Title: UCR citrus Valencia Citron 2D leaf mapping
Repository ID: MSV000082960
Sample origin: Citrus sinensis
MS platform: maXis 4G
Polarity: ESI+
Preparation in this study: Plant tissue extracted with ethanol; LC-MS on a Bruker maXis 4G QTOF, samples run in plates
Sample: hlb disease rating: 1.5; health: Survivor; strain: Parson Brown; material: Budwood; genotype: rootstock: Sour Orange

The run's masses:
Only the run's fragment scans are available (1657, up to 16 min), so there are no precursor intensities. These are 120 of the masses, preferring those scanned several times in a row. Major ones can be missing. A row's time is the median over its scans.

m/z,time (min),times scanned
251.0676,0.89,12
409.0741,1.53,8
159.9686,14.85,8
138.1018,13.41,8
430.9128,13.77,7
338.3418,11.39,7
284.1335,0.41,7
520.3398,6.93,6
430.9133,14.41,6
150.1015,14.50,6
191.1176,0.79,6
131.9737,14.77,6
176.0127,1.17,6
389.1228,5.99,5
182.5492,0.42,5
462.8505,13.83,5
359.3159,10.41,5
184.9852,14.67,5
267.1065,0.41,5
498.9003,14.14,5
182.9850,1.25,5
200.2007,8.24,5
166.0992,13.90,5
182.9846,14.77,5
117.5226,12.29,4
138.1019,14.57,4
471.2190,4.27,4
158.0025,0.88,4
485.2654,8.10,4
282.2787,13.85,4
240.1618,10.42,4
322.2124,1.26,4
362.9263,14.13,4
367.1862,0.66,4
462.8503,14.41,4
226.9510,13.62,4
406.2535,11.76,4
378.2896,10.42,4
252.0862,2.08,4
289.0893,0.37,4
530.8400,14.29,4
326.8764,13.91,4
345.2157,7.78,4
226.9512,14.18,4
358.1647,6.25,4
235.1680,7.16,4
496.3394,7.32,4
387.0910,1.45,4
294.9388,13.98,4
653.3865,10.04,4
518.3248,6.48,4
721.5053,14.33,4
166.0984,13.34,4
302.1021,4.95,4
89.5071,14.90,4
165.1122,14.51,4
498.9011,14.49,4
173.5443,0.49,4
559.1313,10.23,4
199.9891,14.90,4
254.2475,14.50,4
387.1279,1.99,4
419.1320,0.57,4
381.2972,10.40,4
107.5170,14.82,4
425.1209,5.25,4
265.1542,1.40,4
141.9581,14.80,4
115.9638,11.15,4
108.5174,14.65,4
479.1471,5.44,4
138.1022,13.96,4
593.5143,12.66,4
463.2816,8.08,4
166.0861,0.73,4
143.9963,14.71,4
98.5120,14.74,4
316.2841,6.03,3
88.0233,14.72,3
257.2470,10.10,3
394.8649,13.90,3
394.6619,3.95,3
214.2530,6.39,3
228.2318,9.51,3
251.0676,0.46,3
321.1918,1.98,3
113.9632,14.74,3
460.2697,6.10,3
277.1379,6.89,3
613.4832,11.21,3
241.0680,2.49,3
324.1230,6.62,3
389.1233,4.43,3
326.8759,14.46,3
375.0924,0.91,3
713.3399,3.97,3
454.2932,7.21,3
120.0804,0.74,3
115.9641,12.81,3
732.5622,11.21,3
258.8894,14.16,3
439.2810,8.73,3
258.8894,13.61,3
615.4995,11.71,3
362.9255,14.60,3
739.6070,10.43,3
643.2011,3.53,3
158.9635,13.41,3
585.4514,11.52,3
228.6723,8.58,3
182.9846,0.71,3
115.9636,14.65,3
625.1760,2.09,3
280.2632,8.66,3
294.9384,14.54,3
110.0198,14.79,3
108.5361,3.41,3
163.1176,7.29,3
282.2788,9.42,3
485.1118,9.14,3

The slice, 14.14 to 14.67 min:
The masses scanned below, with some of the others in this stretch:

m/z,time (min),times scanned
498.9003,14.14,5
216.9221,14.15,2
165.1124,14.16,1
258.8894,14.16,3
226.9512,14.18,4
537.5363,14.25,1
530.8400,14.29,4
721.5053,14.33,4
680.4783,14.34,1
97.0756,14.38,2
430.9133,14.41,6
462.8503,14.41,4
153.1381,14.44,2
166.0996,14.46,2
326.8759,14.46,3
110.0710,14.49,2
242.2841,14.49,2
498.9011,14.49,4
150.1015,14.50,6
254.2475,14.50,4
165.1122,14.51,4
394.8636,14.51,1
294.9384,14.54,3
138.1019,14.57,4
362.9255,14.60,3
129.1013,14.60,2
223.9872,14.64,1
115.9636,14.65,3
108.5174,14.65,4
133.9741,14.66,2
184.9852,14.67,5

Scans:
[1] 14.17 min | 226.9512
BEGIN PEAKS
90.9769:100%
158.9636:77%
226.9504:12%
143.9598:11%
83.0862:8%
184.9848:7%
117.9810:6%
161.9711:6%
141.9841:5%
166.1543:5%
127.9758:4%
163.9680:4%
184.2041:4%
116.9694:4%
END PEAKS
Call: Reads as salt cluster ion. (p = 0.80)

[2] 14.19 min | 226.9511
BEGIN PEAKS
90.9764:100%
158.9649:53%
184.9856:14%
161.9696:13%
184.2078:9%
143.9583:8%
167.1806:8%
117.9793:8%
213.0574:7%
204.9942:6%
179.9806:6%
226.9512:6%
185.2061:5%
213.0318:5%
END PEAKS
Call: Reads as salt cluster ion. (p = 0.80)

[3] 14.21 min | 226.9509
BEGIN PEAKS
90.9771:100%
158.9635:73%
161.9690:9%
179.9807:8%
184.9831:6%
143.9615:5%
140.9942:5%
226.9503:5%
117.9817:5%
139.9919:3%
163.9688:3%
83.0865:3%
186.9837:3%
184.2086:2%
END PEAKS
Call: Reads as salt cluster ion. This scan alone may not settle the call. (p = 0.78)

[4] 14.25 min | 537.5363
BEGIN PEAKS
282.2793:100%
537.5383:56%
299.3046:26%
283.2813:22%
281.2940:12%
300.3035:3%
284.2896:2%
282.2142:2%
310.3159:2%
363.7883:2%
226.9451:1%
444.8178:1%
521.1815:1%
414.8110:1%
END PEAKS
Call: Tentatively N-[2-(hexadecanoylamino)ethyl]hexadecanamide, CCCCCCCCCCCCCCCC(=O)NCCNC(=O)CCCCCCCCCCCCCCC or a related isomer (C34H68N2O2, [M+H]+). (p = 0.68). Class: Fatty Acyls.
Peak formulas, by exact mass: 281.2940 C18H37N2+ | 282.2793 C18H36NO+ | 299.3046 C18H39N2O+ | 537.5383 C34H69N2O2+ (precursor)

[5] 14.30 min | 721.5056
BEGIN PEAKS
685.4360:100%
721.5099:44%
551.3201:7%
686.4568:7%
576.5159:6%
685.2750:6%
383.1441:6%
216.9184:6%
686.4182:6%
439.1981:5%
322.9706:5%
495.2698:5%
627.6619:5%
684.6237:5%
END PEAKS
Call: Tentative composition C44H70N2O4P+. This ion alone may not settle the call. Some main peaks are unassigned, so the spectrum may be mixed.

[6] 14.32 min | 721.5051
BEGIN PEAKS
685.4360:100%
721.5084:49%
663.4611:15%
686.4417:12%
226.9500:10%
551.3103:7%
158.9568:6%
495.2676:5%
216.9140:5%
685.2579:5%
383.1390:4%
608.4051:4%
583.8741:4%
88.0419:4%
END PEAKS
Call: Tentative composition C44H70N2O4P+. This ion alone may not settle the call. Some main peaks are unassigned, so the spectrum may be mixed.

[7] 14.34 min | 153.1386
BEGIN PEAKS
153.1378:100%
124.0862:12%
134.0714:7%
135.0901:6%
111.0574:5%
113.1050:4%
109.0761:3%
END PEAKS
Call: Tentative composition C9H17N2+.

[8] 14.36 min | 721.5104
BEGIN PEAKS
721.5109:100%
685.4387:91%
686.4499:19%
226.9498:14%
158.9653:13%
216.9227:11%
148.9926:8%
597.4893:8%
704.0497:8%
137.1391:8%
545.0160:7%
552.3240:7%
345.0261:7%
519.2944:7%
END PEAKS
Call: Tentative composition C44H70N2O4P+. This ion alone may not settle the call. Some main peaks are unassigned, so the spectrum may be mixed.

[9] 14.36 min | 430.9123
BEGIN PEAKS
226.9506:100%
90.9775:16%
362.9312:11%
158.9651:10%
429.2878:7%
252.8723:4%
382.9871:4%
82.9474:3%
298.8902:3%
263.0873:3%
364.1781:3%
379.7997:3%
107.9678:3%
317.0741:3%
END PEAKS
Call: Reads as salt cluster ion. (p = 0.80)

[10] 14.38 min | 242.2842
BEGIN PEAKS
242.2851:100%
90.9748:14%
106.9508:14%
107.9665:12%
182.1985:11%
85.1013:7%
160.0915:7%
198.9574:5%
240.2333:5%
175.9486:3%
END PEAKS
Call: Tentative composition C16H36N+.

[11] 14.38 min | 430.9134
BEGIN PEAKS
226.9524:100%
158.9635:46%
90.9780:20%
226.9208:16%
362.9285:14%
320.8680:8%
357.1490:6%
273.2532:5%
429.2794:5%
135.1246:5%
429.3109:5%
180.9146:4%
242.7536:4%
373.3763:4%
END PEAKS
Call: Reads as salt cluster ion. (p = 0.80)

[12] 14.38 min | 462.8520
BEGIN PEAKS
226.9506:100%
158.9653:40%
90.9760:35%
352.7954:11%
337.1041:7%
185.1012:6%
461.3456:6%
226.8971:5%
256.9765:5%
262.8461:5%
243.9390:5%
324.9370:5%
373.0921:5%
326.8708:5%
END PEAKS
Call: Reads as inorganic or metal-containing ion. (p = 0.80)

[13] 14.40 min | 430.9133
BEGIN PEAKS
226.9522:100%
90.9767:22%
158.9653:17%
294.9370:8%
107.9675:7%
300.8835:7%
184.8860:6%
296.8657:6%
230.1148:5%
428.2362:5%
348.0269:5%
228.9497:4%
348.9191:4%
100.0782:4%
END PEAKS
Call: Reads as salt cluster ion. (p = 0.80)

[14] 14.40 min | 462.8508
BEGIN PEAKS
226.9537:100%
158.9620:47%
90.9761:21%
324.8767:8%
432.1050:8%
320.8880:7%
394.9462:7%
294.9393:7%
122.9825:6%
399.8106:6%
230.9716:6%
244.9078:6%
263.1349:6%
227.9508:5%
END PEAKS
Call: Reads as inorganic or metal-containing ion. (p = 0.80)

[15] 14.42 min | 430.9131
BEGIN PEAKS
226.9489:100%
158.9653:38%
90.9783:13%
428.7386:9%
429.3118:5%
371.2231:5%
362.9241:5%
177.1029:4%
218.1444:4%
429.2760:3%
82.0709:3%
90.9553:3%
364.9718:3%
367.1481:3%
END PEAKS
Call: Reads as salt cluster ion. (p = 0.80)

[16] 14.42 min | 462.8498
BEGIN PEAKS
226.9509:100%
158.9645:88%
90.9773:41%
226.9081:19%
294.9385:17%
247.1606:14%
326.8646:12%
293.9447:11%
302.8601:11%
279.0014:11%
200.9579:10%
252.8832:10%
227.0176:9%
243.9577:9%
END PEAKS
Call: Reads as inorganic or metal-containing ion. This scan alone may not settle the call. (p = 0.77)

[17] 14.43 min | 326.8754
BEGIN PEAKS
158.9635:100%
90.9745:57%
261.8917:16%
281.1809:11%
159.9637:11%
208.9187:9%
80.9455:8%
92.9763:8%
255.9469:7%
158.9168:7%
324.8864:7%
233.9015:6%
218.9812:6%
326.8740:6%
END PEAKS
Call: Reads as salt cluster ion (C2H4O4Cl2F3Na3K+). (p = 0.97)

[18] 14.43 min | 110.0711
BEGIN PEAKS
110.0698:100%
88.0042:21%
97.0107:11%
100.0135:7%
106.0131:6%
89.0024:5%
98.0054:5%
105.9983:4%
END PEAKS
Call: Composition C5H8N3+; not identified further. This scan alone may not settle the call.

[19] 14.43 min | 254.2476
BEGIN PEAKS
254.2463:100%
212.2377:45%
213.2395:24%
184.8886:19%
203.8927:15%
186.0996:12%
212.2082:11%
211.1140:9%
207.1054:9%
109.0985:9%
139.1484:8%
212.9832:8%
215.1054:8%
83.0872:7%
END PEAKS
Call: Tentative composition C16H32NO+.

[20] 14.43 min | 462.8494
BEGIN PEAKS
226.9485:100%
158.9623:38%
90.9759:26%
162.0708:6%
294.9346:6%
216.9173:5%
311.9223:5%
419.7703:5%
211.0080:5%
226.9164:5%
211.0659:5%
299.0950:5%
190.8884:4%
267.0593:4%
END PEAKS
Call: Reads as inorganic or metal-containing ion. This scan alone may not settle the call. (p = 0.71)

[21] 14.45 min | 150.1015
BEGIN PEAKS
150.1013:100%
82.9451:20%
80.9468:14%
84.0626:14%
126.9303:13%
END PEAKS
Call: Tentative composition C8H12N3+. This scan alone may not settle the call.

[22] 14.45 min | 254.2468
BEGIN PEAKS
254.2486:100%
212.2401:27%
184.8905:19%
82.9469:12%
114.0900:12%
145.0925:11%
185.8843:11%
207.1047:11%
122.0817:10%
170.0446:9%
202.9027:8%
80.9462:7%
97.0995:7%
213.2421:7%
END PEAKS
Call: Tentative composition C16H32NO+. This scan alone may not settle the call.

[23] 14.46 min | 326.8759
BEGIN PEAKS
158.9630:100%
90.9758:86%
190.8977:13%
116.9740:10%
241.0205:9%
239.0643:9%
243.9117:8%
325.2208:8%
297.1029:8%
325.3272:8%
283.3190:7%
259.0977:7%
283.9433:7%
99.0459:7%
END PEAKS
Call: Reads as inorganic or metal-containing ion. This scan alone may not settle the call. (p = 0.75)

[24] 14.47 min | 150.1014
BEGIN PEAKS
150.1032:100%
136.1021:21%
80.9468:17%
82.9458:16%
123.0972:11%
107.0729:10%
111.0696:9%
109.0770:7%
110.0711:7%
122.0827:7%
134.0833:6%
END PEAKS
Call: Composition C8H12N3+; not identified further. This scan alone may not settle the call.

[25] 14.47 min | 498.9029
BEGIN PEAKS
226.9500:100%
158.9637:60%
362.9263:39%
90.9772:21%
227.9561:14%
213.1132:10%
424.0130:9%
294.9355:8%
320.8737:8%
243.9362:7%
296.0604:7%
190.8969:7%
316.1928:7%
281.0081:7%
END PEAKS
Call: Reads as salt cluster ion. (p = 0.80)

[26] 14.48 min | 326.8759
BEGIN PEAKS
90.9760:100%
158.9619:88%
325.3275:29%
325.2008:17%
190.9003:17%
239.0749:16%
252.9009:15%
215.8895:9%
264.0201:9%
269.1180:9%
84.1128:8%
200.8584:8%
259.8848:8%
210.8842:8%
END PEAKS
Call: Reads as inorganic or metal-containing ion. This scan alone may not settle the call. (p = 0.77)

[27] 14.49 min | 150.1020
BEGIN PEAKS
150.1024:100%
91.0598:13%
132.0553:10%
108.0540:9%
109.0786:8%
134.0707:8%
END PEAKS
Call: Tentative composition C8H12N3+. This scan alone may not settle the call.

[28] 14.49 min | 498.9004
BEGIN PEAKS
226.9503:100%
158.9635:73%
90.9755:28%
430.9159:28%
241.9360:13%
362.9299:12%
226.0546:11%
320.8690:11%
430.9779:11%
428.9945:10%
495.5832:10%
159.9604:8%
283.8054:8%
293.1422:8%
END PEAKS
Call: Reads as salt cluster ion. This scan alone may not settle the call. (p = 0.78)

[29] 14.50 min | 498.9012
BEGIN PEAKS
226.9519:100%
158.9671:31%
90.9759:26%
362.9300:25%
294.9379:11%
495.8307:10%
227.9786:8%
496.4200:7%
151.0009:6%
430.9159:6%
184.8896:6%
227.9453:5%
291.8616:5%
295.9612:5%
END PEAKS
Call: Reads as salt cluster ion. (p = 0.80)

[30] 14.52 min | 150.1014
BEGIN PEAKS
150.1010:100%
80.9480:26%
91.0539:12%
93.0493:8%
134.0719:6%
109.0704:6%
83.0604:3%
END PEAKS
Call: Tentative composition C8H12N3+. This scan alone may not settle the call.

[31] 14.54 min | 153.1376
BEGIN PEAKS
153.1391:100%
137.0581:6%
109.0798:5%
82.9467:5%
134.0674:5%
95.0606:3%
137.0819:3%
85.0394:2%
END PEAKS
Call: Tentative composition C9H17N2+. This scan alone may not settle the call.

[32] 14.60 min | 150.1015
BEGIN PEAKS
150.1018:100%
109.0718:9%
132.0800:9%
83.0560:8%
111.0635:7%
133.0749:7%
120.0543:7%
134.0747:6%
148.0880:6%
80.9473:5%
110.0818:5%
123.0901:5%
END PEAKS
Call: Composition C8H12N3+; not identified further. This scan alone may not settle the call.

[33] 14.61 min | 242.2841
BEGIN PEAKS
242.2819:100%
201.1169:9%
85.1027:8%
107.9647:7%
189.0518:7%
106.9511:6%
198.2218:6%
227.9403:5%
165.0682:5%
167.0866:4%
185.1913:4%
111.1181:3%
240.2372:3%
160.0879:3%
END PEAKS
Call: Tentative composition C16H36N+.

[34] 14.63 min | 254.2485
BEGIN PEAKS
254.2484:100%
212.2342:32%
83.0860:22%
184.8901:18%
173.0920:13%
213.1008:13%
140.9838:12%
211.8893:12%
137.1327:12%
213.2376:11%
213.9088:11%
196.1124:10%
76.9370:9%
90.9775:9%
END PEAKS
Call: Tentative composition C16H32NO+. This scan alone may not settle the call.

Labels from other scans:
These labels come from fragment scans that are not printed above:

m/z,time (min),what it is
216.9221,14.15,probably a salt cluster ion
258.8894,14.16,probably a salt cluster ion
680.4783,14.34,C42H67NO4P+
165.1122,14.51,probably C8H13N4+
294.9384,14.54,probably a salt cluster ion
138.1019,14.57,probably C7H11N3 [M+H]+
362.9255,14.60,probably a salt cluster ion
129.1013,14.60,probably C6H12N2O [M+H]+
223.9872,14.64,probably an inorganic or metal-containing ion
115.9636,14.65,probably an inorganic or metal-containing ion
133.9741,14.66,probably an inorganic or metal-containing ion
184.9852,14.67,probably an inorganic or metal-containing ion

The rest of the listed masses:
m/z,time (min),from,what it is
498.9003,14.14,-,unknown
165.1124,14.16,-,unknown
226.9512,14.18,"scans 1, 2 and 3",probably a salt cluster ion
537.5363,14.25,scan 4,"tentatively N-[2-(hexadecanoylamino)ethyl]hexadecanamide or an isomer, C34H68N2O2 [M+H]+, usually a lab contaminant"
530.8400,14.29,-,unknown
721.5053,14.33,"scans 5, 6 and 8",tentatively C44H70N2O4P+ (the spectrum may be mixed)
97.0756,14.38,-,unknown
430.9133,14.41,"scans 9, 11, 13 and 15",probably a salt cluster ion
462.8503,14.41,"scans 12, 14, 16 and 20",probably an inorganic or metal-containing ion
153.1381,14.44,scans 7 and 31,tentatively C9H17N2+
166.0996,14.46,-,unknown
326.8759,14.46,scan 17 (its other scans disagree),probably a salt cluster ion
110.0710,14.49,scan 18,probably C5H8N3+
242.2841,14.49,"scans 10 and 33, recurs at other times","tentatively C16H36N+ (perhaps background, or a peak's tail)"
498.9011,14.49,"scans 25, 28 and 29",probably a salt cluster ion
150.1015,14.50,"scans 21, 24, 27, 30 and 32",tentatively C8H12N3+
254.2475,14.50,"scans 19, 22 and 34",tentatively C16H32NO+
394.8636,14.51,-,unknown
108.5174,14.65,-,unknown